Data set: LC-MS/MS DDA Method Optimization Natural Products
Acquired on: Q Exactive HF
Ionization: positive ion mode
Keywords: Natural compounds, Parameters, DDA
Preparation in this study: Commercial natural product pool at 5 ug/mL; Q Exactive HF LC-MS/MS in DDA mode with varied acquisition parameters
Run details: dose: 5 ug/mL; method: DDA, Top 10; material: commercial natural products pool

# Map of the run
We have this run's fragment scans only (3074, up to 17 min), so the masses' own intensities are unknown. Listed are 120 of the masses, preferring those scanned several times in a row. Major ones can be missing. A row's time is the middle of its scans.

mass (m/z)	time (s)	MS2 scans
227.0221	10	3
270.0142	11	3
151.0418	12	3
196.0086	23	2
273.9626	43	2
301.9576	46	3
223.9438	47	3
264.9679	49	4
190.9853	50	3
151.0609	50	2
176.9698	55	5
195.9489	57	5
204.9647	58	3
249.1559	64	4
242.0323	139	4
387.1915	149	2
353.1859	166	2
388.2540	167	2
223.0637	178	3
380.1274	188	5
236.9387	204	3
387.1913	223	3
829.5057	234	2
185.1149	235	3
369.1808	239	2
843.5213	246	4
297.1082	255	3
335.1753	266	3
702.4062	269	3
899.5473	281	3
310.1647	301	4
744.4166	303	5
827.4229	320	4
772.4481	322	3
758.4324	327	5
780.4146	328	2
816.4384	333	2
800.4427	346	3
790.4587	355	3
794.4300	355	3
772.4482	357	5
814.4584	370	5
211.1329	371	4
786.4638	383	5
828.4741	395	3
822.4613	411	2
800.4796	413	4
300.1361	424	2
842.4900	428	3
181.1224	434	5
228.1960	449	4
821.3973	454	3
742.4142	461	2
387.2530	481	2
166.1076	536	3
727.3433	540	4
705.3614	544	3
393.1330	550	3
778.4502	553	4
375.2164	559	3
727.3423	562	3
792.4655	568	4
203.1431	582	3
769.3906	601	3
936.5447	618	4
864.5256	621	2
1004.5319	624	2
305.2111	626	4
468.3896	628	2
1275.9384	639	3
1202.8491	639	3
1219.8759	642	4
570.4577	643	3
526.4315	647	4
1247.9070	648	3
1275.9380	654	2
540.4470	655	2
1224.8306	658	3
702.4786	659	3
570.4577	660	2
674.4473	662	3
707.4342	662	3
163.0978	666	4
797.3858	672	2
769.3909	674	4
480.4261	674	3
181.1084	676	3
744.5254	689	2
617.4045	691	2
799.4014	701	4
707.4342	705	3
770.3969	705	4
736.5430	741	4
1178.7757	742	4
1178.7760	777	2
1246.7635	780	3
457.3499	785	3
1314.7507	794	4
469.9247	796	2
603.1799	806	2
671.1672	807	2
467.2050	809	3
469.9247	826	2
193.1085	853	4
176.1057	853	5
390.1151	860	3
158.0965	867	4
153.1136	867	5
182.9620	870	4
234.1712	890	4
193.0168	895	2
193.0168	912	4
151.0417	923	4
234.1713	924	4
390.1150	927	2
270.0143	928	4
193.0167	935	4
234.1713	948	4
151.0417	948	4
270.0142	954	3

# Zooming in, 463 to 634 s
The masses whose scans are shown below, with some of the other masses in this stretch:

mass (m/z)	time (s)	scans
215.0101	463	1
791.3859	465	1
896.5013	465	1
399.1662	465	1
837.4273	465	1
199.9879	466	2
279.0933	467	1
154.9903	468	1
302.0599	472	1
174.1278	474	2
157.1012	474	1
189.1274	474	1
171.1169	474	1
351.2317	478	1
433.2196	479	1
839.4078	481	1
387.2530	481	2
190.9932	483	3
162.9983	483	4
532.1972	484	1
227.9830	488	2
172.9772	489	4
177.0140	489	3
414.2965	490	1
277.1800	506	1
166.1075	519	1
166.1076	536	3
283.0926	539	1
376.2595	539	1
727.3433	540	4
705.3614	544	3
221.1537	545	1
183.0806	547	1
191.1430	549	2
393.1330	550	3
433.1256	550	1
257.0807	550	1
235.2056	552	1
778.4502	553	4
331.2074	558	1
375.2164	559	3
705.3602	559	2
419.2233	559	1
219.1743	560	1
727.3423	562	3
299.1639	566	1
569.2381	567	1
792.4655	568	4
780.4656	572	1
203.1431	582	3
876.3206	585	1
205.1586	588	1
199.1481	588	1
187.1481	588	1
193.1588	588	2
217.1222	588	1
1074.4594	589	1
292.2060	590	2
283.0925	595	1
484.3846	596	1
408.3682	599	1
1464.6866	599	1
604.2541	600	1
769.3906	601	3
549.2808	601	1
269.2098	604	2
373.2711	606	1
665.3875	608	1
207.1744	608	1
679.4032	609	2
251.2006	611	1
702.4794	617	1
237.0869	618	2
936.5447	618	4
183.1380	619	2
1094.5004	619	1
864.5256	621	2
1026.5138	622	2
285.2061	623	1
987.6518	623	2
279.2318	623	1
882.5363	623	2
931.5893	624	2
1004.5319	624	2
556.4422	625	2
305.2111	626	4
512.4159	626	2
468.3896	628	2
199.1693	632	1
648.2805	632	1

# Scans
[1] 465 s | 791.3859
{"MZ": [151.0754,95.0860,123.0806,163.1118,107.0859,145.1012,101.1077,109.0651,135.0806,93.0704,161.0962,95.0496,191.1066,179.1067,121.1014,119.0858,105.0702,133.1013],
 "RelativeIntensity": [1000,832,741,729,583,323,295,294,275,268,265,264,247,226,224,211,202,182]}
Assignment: Tentatively COC1C=COC2(C)Oc3c(C)c(O)c4c(O)c(c5c(c4c3C2=O)=NC2(CCNCC2)N=5)NC(=O)C(C)=CC=CC(C)C(O)C(C)C(O)C(C)C(OC(C)=O)C1C or a related isomer (C42H54N4O11, [M+H]+). Estimated probability 0.52.
Peak assignments:
  93.0704 = C7H9+
  95.0496 = C6H7O+
  95.0860 = C7H11+
  101.1077 = C5H13N2+
  105.0702 = C8H9+
  107.0859 = C8H11+
  109.0651 = C7H9O+
  119.0858 = C9H11+
  121.1014 = C9H13+
  123.0806 = C8H11O+
  133.1013 = C10H13+
  135.0806 = C9H11O+
  145.1012 = C11H13+
  151.0754 = C9H11O2+
  161.0962 = C11H13O+
  163.1118 = C11H15O+
  179.1067 = C11H15O2+
  191.1066 = C12H15O2+

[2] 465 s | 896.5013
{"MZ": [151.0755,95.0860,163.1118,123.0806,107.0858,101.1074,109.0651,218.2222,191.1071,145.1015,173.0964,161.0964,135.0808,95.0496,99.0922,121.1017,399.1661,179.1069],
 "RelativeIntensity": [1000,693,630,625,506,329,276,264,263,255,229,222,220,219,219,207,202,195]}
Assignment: Fragments with one fitting formula: 163.1118 C11H15O+, 151.0755 C9H11O2+, 145.1015 C11H13+, 135.0808 C9H11O+, 123.0806 C8H11O+, 121.1017 C9H13+, 109.0651 C7H9O+, 107.0858 C8H11+, 101.1074 C5H13N2+, 99.0922 C5H11N2+, 95.0860 C7H11+, 95.0496 C6H7O+. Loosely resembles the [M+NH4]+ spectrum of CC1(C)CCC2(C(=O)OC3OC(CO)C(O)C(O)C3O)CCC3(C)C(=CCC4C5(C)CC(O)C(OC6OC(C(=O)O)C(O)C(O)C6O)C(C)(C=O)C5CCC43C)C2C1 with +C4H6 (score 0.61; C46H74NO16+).

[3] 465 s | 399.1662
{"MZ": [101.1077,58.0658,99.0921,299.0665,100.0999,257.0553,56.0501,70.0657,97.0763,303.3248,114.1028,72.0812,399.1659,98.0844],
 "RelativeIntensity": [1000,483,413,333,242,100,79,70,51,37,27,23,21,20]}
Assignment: Fragments with one fitting formula: 101.1077 C5H13N2+, 99.0921 C5H11N2+, 97.0763 C5H9N2+, 70.0657 C4H8N+.

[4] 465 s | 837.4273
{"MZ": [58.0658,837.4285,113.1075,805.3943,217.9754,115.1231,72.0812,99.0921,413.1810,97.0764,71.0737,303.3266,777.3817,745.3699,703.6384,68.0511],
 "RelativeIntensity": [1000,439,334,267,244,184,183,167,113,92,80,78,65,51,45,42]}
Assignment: Likely formula C44H60N4O12 ([M+H]+, ion C44H61N4O12+). Estimated probability 0.89.
Peak assignments:
  58.0658 = C3H8N+
  72.0812 = C4H10N+
  97.0764 = C5H9N2+
  99.0921 = C5H11N2+
  113.1075 = C6H13N2+
  115.1231 = C6H15N2+
  413.1810 = C20H29O9+
  745.3699 = C42H53N2O10+ (loss of C2H8N2O2)
  837.4285 = C44H61N4O12+ precursor
Candidates for C44H60N4O12 [M+H]+, with the chance of each:
  Rifametane, CCN(CC)C(C)=NN=Cc1c2c(O)c3c(O)c(C)c4c(c3c1O)C(=O)C(C)(OC=CC(OC)C(C)C(OC(C)=O)C(C)C(O)C(C)C(O)C(C)C=CC=C(C)C(=O)N2)O4: 0.24
  CCN1CCN(N=Cc2c3c(O)c4c(O)c(C)c5c(c4c2O)C(=O)C(C)(OC=CC(OC)C(C)C(OC(C)=O)C(C)C(O)C(C)C(O)C(C)C=CC=C(C)C(=O)N3)O5)CC1: 0.23
  COC1C=COC2(C)Oc3c(C)c(O)c4c(O)c(c(C=NN5CCCN(C)CC5)c(O)c4c3C2=O)NC(=O)C(C)=CC=CC(C)C(O)C(C)C(O)C(C)C(OC(C)=O)C1C: 0.07
  not listed: 0.46

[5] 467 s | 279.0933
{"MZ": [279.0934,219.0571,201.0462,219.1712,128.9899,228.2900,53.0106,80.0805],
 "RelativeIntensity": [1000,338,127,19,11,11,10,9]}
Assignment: [M+H]+ of C18H15OP; best candidate, uncertain: Triphenylphosphine oxide, O=P(c1ccccc1)(c1ccccc1)c1ccccc1.

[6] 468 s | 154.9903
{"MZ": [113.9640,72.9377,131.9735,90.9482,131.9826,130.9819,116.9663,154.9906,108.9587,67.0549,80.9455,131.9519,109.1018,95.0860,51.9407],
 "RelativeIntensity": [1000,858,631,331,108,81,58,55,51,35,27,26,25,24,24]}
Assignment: Reads as inorganic or metal-containing ion. Estimated probability 0.80.

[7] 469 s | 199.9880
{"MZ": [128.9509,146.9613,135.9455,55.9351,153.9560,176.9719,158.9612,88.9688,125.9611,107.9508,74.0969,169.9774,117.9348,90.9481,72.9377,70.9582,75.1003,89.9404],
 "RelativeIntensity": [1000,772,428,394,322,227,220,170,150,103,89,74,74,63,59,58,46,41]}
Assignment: Reads as inorganic or metal-containing ion. Estimated probability 0.80.

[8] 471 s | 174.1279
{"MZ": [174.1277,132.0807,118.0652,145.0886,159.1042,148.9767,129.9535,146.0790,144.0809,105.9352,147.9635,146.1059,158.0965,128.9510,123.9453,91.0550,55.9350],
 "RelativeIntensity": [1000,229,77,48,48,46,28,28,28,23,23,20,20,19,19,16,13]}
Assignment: [M+H]+ of C12H15N, probably 2,2,4-Trimethyl-1,2-dihydroquinoline, CC1=CC(C)(C)Nc2ccccc21. Estimated probability 0.89.
Peak assignments:
  91.0550 = C7H7+ (loss of C5H9N)
  118.0652 = C8H8N+ (loss of C4H8)
  132.0807 = C9H10N+ (loss of C3H6)
  144.0809 = C10H10N+ (loss of C2H6)
  145.0886 = C10H11N+•
  158.0965 = C11H12N+ (loss of CH4)
  159.1042 = C11H13N+•
  174.1277 = C12H16N+ precursor
Candidates for C12H15N [M+H]+, with the chance of each:
  2,2,4-Trimethyl-1,2-dihydroquinoline, CC1=CC(C)(C)Nc2ccccc21: 0.89
  not listed: 0.11

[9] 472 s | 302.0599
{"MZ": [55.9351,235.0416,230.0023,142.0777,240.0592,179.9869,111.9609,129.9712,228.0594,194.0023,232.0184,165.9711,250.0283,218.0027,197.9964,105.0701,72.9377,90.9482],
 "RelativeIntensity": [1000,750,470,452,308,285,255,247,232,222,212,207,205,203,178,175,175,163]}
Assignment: Probably not a sample metabolite as such: iron adduct ion, FeC15H18O3+. Estimated probability 0.80.

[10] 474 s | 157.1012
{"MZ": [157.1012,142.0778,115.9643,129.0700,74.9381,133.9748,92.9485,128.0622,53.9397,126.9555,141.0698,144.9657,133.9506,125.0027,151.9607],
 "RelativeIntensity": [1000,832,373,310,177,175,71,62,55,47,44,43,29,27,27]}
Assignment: Ion formula probably C12H13+. Estimated probability 0.57.
Peak assignments:
  129.0700 = C10H9+ (loss of C2H4)
  141.0698 = C11H9+ (loss of CH4)
  142.0778 = C11H10+•
  157.1012 = C12H13+ precursor

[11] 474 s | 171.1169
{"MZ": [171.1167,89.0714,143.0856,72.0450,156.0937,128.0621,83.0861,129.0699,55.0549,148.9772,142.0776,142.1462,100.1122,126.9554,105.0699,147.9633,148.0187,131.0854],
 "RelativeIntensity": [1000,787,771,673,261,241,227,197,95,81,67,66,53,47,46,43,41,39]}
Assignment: The ion is C13H15+. A better scan would help confirm this. Estimated probability 0.96.
Peak assignments:
  55.0549 = C4H7+ (loss of C9H8)
  83.0861 = C6H11+ (loss of C7H4)
  105.0699 = C8H9+ (loss of C5H6)
  128.0621 = C10H8+•
  129.0699 = C10H9+ (loss of C3H6)
  131.0854 = C10H11+ (loss of C3H4)
  143.0856 = C11H11+ (loss of C2H4)
  156.0937 = C12H12+•
  171.1167 = C13H15+ precursor

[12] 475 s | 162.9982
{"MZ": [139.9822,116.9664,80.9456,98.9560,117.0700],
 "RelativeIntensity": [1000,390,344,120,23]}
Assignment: Reads as inorganic or metal-containing ion. Estimated probability 0.80.

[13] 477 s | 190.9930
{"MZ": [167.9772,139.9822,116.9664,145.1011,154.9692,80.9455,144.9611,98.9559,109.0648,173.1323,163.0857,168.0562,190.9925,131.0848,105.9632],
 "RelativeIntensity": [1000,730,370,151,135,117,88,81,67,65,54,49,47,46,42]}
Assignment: Reads as inorganic or metal-containing ion. Estimated probability 0.80.

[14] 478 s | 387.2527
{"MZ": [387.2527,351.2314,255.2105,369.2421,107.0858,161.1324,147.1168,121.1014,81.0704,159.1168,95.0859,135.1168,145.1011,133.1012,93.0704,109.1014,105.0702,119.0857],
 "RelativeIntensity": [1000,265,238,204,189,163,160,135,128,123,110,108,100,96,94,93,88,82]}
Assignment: Neutral formula C24H34O4 ([M+H]+); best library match Bufalin, SMILES CC12CCC(O)CC1CCC1C2CCC2(C)C(c3ccc(=O)oc3)CCC12O.
Peak assignments:
  81.0704 = C6H9+
  93.0704 = C7H9+
  95.0859 = C7H11+
  105.0702 = C8H9+
  107.0858 = C8H11+
  109.1014 = C8H13+
  119.0857 = C9H11+
  121.1014 = C9H13+
  133.1012 = C10H13+
  135.1168 = C10H15+
  145.1011 = C11H13+
  147.1168 = C11H15+
  159.1168 = C12H15+
  161.1324 = C12H17+
  255.2105 = C19H27+ (loss of C5H8O4)
  351.2314 = C24H31O2+ (loss of 2 H2O)
  369.2421 = C24H33O3+ (loss of H2O)
  387.2527 = C24H35O4+ precursor

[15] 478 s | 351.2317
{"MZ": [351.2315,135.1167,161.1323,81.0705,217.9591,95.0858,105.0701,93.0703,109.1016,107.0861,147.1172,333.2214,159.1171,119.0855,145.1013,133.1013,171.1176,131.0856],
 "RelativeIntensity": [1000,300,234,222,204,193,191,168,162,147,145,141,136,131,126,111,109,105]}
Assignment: Elutes with scan 14, and the two masses fit one molecule, C24H34O4, as [M+H]+ there and [M+H-2H2O]+ here. [M+H-2H2O]+ of C24H34O4; best candidate, uncertain: Bufalin, CC12CCC(O)CC1CCC1C2CCC2(C)C(c3ccc(=O)oc3)CCC12O. Estimated probability 0.51.
Peak assignments:
  81.0705 = C6H9+
  93.0703 = C7H9+
  95.0858 = C7H11+
  105.0701 = C8H9+
  107.0861 = C8H11+
  109.1016 = C8H13+
  119.0855 = C9H11+
  131.0856 = C10H11+
  133.1013 = C10H13+
  135.1167 = C10H15+
  145.1013 = C11H13+
  147.1172 = C11H15+
  159.1171 = C12H15+ (loss of C12H16O2)
  161.1323 = C12H17+ (loss of C12H14O2)
  171.1176 = C13H15+ (loss of C11H16O2)
  333.2214 = C24H29O+ (loss of H2O)
  351.2315 = C24H31O2+ precursor
Candidates, with the chance of each:
  Bufalin, CC12CCC(O)CC1CCC1C2CCC2(C)C(c3ccc(=O)oc3)CCC12O as [M+H-2H2O]+: 0.51
  CC12CCC3C(CCC4CC(O)CCC43C)C1CC=C2c1ccc(=O)oc1 as [M+H-H2O]+: 0.21
  CC12CCC(O)CC1CCC1C2CCC2(C)C3CCC12OC=C3C=CC(=O)O as [M+H-2H2O]+: 0.07
  CC12CCC(O)CC1CCC1C2CCC2(C)C1CC(O)C2c1ccc(=O)oc1 as [M+H-2H2O]+: 0.05
  not listed: 0.16

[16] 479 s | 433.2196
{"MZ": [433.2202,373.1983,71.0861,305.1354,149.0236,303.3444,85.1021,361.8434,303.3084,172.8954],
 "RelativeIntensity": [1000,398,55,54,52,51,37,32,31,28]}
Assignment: [M+Na]+ of C22H34O7; best candidate, uncertain: Forskolin, C=CC1(C)CC(=O)C2(O)C(C)(O1)C(OC(C)=O)C(O)C1C(C)(C)CCC(O)C12C. Estimated probability 0.64.
Peak assignments:
  71.0861 = C5H11+
  85.1021 = C6H13+
  149.0236 = C8H5O3+
  305.1354 = C15H22NaO5+ (loss of C7H12O2)
  373.1983 = C20H30NaO5+ (loss of C2H4O2)
  433.2202 = C22H34NaO7+ precursor
Candidates for C22H34O7 [M+Na]+, with the chance of each:
  Forskolin, C=CC1(C)CC(=O)C2(O)C(C)(O1)C(OC(C)=O)C(O)C1C(C)(C)CCC(O)C12C: 0.64
  Isoforskolin, C=CC1(C)CC(=O)C2(O)C(C)(O1)C(O)C(OC(C)=O)C1C(C)(C)CCC(O)C12C: 0.15
  not listed: 0.21

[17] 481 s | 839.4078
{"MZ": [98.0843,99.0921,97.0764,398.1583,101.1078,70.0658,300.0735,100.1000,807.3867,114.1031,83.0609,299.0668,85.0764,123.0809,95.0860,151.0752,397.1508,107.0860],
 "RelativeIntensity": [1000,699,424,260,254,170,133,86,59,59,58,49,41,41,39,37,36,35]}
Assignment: Tentatively COC1C=COC2(C)Oc3c(C)c(O)c4c(O)c(c(C=NN5CCN(C)CC5)c(O)c4c3C2=O)NC(=O)C(CO)=CC=CC(C)C(O)C(C)C(O)C(C)C(OC(C)=O)C1C or a related isomer (C43H58N4O13, [M+H]+). Estimated probability 0.52.
Peak assignments:
  70.0658 = C4H8N+
  83.0609 = C4H7N2+
  85.0764 = C4H9N2+
  97.0764 = C5H9N2+
  99.0921 = C5H11N2+
  101.1078 = C5H13N2+
  114.1031 = C5H12N3+
  123.0809 = C8H11O+
  299.0668 = C15H11N2O5+

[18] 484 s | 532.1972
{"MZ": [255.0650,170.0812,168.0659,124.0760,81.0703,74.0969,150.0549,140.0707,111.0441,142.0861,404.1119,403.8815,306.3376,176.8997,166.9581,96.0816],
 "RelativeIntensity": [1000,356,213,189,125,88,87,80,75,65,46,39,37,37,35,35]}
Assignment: Formula candidates: C30H30NO8+, score 0.68. If right, neutral C30H29NO8, [M+H]+. Under C30H30NO8+: assigned product ions: 255.0650 C15H11O4+, 170.0812 C8H12NO3+, 168.0659 C8H10NO3+, 150.0549 C8H8NO2+, 142.0861 C7H12NO2+, 140.0707 C7H10NO2+, 124.0760 C7H10NO+, 111.0441 C6H7O2+, 81.0703 C6H9+, 74.0969 C4H12N+.

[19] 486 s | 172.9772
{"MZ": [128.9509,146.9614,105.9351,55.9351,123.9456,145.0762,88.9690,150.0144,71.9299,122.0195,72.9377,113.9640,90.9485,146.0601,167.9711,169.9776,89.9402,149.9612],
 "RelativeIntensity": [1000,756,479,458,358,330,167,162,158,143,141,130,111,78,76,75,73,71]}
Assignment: Reads as inorganic or metal-containing ion. Estimated probability 0.80.

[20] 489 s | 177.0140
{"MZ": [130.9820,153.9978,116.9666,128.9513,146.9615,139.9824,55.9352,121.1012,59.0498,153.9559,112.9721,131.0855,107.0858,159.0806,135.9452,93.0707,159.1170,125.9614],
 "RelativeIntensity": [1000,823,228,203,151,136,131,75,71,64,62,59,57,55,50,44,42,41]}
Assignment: Reads as inorganic or metal-containing ion. Estimated probability 0.80.

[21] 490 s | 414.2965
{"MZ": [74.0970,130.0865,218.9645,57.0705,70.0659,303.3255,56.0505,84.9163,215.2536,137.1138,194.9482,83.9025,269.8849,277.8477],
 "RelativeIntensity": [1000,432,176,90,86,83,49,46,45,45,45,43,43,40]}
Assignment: Fragments with one fitting formula: 130.0865 C6H12NO2+, 74.0970 C4H12N+. Formula candidates: C21H40N3O5+, score 0.15.

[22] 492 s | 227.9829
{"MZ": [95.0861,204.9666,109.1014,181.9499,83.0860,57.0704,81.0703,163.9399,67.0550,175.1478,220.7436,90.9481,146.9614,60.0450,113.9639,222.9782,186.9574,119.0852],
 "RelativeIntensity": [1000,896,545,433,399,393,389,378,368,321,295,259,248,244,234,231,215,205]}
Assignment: Probably not a sample metabolite as such: iron adduct ion, FeC6H8N2O4+. Estimated probability 0.78.

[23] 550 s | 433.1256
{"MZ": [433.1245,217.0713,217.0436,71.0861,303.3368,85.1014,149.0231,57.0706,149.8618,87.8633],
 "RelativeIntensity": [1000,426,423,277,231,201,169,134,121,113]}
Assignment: Likely formula C23H22O7 ([M+Na]+, ion C23H22NaO7+). Another ion of the same compound would help confirm this. Estimated probability 0.92.
Peak assignments:
  57.0706 = C4H9+
  71.0861 = C5H11+
  85.1014 = C6H13+
  149.0231 = C8H5O3+
  217.0713 = C9H13O6+
  433.1245 = C23H22NaO7+ precursor

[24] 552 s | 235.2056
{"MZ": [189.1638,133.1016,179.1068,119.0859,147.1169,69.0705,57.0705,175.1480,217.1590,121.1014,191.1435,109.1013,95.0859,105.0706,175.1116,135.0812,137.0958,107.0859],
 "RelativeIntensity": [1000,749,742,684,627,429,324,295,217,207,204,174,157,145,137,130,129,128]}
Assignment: The ion is C16H27O+. Estimated probability 1.00.
Peak assignments:
  57.0705 = C4H9+ (loss of C12H18O)
  69.0705 = C5H9+ (loss of C11H18O)
  95.0859 = C7H11+ (loss of C9H16O)
  105.0706 = C8H9+ (loss of C8H18O)
  107.0859 = C8H11+ (loss of C8H16O)
  109.1013 = C8H13+ (loss of C8H14O)
  119.0859 = C9H11+ (loss of C7H16O)
  121.1014 = C9H13+ (loss of C7H14O)
  133.1016 = C10H13+ (loss of C6H14O)
  135.0812 = C9H11O+ (loss of C7H16)
  137.0958 = C9H13O+ (loss of C7H14)
  147.1169 = C11H15+ (loss of C5H12O)
  175.1480 = C13H19+ (loss of C3H8O)
  189.1638 = C14H21+ (loss of C2H6O)
  191.1435 = C13H19O+ (loss of C3H8)

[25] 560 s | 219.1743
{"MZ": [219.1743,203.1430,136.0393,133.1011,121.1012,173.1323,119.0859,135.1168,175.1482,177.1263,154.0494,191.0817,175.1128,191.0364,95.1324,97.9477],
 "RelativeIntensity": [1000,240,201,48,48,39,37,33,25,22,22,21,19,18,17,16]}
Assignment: The ion is C15H23O+. Estimated probability 0.98.
Peak assignments:
  119.0859 = C9H11+ (loss of C6H12O)
  121.1012 = C9H13+ (loss of C6H10O)
  133.1011 = C10H13+ (loss of C5H10O)
  135.1168 = C10H15+ (loss of C5H8O)
  173.1323 = C13H17+ (loss of C2H6O)
  175.1128 = C12H15O+ (loss of C3H8)
  175.1482 = C13H19+ (loss of C2H4O)
  203.1430 = C14H19O+ (loss of CH4)
  219.1743 = C15H23O+ precursor

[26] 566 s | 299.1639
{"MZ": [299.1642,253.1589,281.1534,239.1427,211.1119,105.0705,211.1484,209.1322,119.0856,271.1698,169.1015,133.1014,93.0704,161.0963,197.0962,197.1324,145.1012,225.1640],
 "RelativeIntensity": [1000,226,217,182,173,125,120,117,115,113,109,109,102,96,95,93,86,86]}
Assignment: The ion is C19H23O3+. Estimated probability 0.99.
Peak assignments:
  93.0704 = C7H9+
  105.0705 = C8H9+ (loss of C11H14O3)
  119.0856 = C9H11+ (loss of C10H12O3)
  133.1014 = C10H13+ (loss of C9H10O3)
  145.1012 = C11H13+ (loss of C8H10O3)
  161.0963 = C11H13O+ (loss of C8H10O2)
  169.1015 = C13H13+ (loss of C6H10O3)
  197.0962 = C14H13O+ (loss of C5H10O2)
  197.1324 = C15H17+ (loss of C4H6O3)
  209.1322 = C16H17+ (loss of C3H6O3)
  211.1119 = C15H15O+ (loss of C4H8O2)
  211.1484 = C16H19+ (loss of C3H4O3)
  225.1640 = C17H21+ (loss of C2H2O3)
  239.1427 = C17H19O+ (loss of C2H4O2)
  253.1589 = C18H21O+ (loss of CH2O2)
  271.1698 = C18H23O2+ (loss of CO)
  281.1534 = C19H21O2+ (loss of H2O)
  299.1642 = C19H23O3+ precursor

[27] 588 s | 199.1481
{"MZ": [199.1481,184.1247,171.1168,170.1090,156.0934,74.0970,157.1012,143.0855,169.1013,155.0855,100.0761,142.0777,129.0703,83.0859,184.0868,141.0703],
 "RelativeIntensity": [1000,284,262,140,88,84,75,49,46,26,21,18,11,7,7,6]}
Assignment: The ion is C15H19+. Estimated probability 1.00.
Peak assignments:
  143.0855 = C11H11+ (loss of C4H8)
  155.0855 = C12H11+ (loss of C3H8)
  156.0934 = C12H12+•
  157.1012 = C12H13+ (loss of C3H6)
  169.1013 = C13H13+ (loss of C2H6)
  170.1090 = C13H14+•
  171.1168 = C13H15+ (loss of C2H4)
  184.1247 = C14H16+•
  199.1481 = C15H19+ precursor

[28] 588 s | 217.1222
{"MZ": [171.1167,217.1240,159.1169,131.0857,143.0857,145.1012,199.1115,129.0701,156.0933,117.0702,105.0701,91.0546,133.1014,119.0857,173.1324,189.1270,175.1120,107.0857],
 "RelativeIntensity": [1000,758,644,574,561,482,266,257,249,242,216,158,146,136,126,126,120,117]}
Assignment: The ion is C14H17O2+. Estimated probability 1.00.
Peak assignments:
  91.0546 = C7H7+ (loss of C7H10O2)
  105.0701 = C8H9+ (loss of C6H8O2)
  107.0857 = C8H11+ (loss of C6H6O2)
  117.0702 = C9H9+ (loss of C5H8O2)
  119.0857 = C9H11+ (loss of C5H6O2)
  129.0701 = C10H9+ (loss of C4H8O2)
  131.0857 = C10H11+ (loss of C4H6O2)
  133.1014 = C10H13+ (loss of C4H4O2)
  143.0857 = C11H11+ (loss of C3H6O2)
  145.1012 = C11H13+ (loss of C3H4O2)
  156.0933 = C12H12+•
  159.1169 = C12H15+ (loss of C2H2O2)
  171.1167 = C13H15+ (loss of CH2O2)
  173.1324 = C13H17+ (loss of CO2)
  175.1120 = C12H15O+ (loss of C2H2O)
  189.1270 = C13H17O+ (loss of CO)
  199.1115 = C14H15O+ (loss of H2O)
  217.1240 = C14H17O2+ precursor

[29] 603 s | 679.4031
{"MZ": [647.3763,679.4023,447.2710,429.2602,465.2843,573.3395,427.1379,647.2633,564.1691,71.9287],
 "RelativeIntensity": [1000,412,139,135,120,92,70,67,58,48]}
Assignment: Likely formula C35H60O11 ([M+Na]+, ion C35H60NaO11+). Estimated probability 0.98. Class: Fatty Acyls.
Peak assignments:
  447.2710 = C24H40NaO6+
  573.3395 = C31H50NaO8+ (loss of C4H10O3)
  647.3763 = C34H56NaO10+ (loss of CH4O)
  679.4023 = C35H60NaO11+ precursor
Candidates for C35H60O11 [M+Na]+, with the chance of each:
  Monensin B, COC(C(C)C(=O)O)C(C)C1OC2(CCC(C)(C3CCC(C)(C4OC(C5OC(O)(CO)C(C)CC5C)CC4C)O3)O2)CC(O)C1C: 0.51
  COC(C(C)C(=O)O)C(C)C1OC2(CCC(C)(C3CCC(C)(C4OC(C5OC(C)(O)C(C)CC5C)CC4(C)O)O3)O2)CC(O)C1C (in silico): 0.03
  not listed: 0.46

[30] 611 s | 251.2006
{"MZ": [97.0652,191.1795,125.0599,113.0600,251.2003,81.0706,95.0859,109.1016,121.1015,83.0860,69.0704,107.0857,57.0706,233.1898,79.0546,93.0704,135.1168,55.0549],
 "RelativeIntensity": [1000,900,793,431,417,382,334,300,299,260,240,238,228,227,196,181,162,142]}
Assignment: The ion is C16H27O2+. Estimated probability 1.00.
Peak assignments:
  55.0549 = C4H7+ (loss of C12H20O2)
  57.0706 = C4H9+ (loss of C12H18O2)
  69.0704 = C5H9+ (loss of C11H18O2)
  79.0546 = C6H7+ (loss of C10H20O2)
  81.0706 = C6H9+ (loss of C10H18O2)
  83.0860 = C6H11+ (loss of C10H16O2)
  93.0704 = C7H9+ (loss of C9H18O2)
  95.0859 = C7H11+ (loss of C9H16O2)
  97.0652 = C6H9O+ (loss of C10H18O)
  107.0857 = C8H11+ (loss of C8H16O2)
  109.1016 = C8H13+ (loss of C8H14O2)
  113.0600 = C6H9O2+ (loss of C10H18)
  121.1015 = C9H13+ (loss of C7H14O2)
  125.0599 = C7H9O2+ (loss of C9H18)
  135.1168 = C10H15+ (loss of C6H12O2)
  191.1795 = C14H23+ (loss of C2H4O2)
  233.1898 = C16H25O+ (loss of H2O)
  251.2003 = C16H27O2+ precursor

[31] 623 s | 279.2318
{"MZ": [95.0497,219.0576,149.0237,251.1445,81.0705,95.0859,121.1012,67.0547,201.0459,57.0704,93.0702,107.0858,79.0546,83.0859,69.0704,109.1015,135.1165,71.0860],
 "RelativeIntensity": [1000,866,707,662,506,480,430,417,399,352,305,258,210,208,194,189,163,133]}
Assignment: The ion is C18H31O2+. Estimated probability 1.00.
Peak assignments:
  57.0704 = C4H9+
  67.0547 = C5H7+
  69.0704 = C5H9+
  71.0860 = C5H11+
  79.0546 = C6H7+
  81.0705 = C6H9+ (loss of C12H22O2)
  83.0859 = C6H11+ (loss of C12H20O2)
  93.0702 = C7H9+ (loss of C11H22O2)
  95.0497 = C6H7O+ (loss of C12H24O)
  95.0859 = C7H11+ (loss of C11H20O2)
  107.0858 = C8H11+ (loss of C10H20O2)
  109.1015 = C8H13+ (loss of C10H18O2)
  121.1012 = C9H13+ (loss of C9H18O2)
  135.1165 = C10H15+ (loss of C8H16O2)

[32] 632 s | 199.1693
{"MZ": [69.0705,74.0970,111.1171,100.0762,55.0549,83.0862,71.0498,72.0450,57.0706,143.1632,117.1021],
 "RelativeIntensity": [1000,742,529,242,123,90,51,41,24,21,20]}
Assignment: Likely formula C12H22O2 ([M+H]+, ion C12H23O2+). Estimated probability 0.96.
Peak assignments:
  55.0549 = C4H7+ (loss of C8H16O2)
  69.0705 = C5H9+ (loss of C7H14O2)
  71.0498 = C4H7O+ (loss of C8H16O)
  83.0862 = C6H11+ (loss of C6H12O2)
  111.1171 = C8H15+ (loss of C4H8O2)

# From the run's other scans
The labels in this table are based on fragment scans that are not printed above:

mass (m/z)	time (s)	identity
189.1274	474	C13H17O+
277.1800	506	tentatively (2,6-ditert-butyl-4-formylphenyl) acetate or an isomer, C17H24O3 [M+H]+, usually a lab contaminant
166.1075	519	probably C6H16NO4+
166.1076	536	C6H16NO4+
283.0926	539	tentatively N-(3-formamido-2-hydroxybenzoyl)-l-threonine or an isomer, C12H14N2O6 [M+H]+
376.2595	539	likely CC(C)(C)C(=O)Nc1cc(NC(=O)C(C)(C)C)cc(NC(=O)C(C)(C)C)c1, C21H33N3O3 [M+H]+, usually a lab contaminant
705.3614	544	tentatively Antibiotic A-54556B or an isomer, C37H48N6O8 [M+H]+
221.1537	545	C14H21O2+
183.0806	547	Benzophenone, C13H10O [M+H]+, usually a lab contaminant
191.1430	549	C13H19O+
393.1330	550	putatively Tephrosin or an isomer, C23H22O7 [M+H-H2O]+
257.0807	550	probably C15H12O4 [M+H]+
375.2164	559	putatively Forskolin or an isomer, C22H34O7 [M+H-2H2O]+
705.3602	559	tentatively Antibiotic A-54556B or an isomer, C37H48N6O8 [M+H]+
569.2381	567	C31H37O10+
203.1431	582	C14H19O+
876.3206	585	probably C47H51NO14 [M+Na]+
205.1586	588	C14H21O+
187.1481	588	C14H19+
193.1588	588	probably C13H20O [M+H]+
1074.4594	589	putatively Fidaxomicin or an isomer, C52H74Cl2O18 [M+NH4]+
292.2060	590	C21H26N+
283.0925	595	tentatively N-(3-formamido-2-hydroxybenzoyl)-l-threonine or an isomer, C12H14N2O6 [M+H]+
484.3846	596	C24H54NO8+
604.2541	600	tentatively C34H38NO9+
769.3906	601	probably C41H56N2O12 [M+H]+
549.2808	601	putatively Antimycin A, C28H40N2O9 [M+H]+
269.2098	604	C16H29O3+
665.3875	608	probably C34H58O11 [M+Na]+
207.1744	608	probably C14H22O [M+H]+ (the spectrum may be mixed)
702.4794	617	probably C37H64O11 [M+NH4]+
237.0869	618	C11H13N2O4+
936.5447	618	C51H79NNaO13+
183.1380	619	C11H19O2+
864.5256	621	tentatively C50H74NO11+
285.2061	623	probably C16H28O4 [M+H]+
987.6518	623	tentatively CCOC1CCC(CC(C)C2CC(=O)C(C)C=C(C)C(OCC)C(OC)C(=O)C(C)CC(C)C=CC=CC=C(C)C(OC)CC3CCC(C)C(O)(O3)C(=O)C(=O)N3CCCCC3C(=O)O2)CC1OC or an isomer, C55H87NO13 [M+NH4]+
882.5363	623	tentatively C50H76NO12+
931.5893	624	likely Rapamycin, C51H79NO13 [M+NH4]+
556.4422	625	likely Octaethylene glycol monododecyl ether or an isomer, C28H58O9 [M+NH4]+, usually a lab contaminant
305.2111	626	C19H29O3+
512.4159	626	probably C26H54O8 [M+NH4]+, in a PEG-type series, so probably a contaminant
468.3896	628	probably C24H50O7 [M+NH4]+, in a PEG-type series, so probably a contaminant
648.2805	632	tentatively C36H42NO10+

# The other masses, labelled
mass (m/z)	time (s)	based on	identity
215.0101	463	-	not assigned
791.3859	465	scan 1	tentatively COC1C=COC2(C)Oc3c(C)c(O)c4c(O)c(c5c(c4c3C2=O)=NC2(CCNCC2)N=5)NC(=O)C(C)=CC=CC(C)C(O)C(C)C(O)C(C)C(OC(C)=O)C1C or an isomer, C42H54N4O11 [M+H]+
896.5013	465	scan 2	not assigned
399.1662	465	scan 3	not assigned
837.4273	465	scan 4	probably C44H60N4O12 [M+H]+
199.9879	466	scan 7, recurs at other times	probably an inorganic or metal-containing ion (perhaps background, or a peak's tail)
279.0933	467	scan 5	tentatively Triphenylphosphine oxide, C18H15OP [M+H]+, usually a lab contaminant
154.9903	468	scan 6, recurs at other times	probably an inorganic or metal-containing ion (perhaps background, or a peak's tail)
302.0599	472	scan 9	probably an iron adduct ion
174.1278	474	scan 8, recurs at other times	likely 2,2,4-Trimethyl-1,2-dihydroquinoline, C12H15N [M+H]+, usually a lab contaminant (perhaps background, or a peak's tail)
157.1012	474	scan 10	tentatively C12H13+
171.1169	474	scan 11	probably C13H15+
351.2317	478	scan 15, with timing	probably [M+H-2H2O]+ of the molecule that gives 387.2530 (putatively Bufalin)
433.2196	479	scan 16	tentatively Forskolin, C22H34O7 [M+Na]+
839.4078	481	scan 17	tentatively COC1C=COC2(C)Oc3c(C)c(O)c4c(O)c(c(C=NN5CCN(C)CC5)c(O)c4c3C2=O)NC(=O)C(CO)=CC=CC(C)C(O)C(C)C(O)C(C)C(OC(C)=O)C1C or an isomer, C43H58N4O13 [M+H]+
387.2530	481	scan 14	putatively Bufalin, C24H34O4 [M+H]+
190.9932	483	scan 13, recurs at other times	probably an inorganic or metal-containing ion (perhaps background, or a peak's tail)
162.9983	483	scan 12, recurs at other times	probably an inorganic or metal-containing ion (perhaps background, or a peak's tail)
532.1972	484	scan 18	not assigned
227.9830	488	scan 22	probably an iron adduct ion
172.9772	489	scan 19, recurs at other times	probably an inorganic or metal-containing ion (perhaps background, or a peak's tail)
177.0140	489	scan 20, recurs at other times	probably an inorganic or metal-containing ion (perhaps background, or a peak's tail)
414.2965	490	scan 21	not assigned
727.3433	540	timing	probably [M+Na]+ of the molecule that gives 705.3614 (tentatively Antibiotic A-54556B or an isomer)
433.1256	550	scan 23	probably C23H22O7 [M+Na]+
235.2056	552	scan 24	C16H27O+
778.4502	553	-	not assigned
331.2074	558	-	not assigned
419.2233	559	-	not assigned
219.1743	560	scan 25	C15H23O+
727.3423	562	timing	probably [M+Na]+ of the molecule that gives 705.3602 (tentatively Antibiotic A-54556B or an isomer)
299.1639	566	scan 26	C19H23O3+
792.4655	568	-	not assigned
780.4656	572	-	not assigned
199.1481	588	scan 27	C15H19+
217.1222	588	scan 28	C14H17O2+
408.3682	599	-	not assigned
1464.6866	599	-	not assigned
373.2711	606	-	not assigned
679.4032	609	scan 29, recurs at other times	probably C35H60O11 [M+Na]+ (perhaps background, or a peak's tail)
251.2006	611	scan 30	C16H27O2+
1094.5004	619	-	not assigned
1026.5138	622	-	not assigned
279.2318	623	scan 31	C18H31O2+
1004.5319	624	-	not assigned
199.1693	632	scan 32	probably C12H22O2 [M+H]+

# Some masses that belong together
- At 481 s, 2 masses probably come from one molecule, putatively Bufalin (C24H34O4): 387.2530 [M+H]+ and 351.2317 [M+H-2H2O]+.
- At 544 s, 2 masses probably come from one molecule, tentatively Antibiotic A-54556B or an isomer (C37H48N6O8): 705.3614 [M+H]+ and 727.3433 [M+Na]+.
- At 559 s, 2 masses probably come from one molecule, tentatively Antibiotic A-54556B or an isomer (C37H48N6O8): 705.3602 [M+H]+ and 727.3423 [M+Na]+.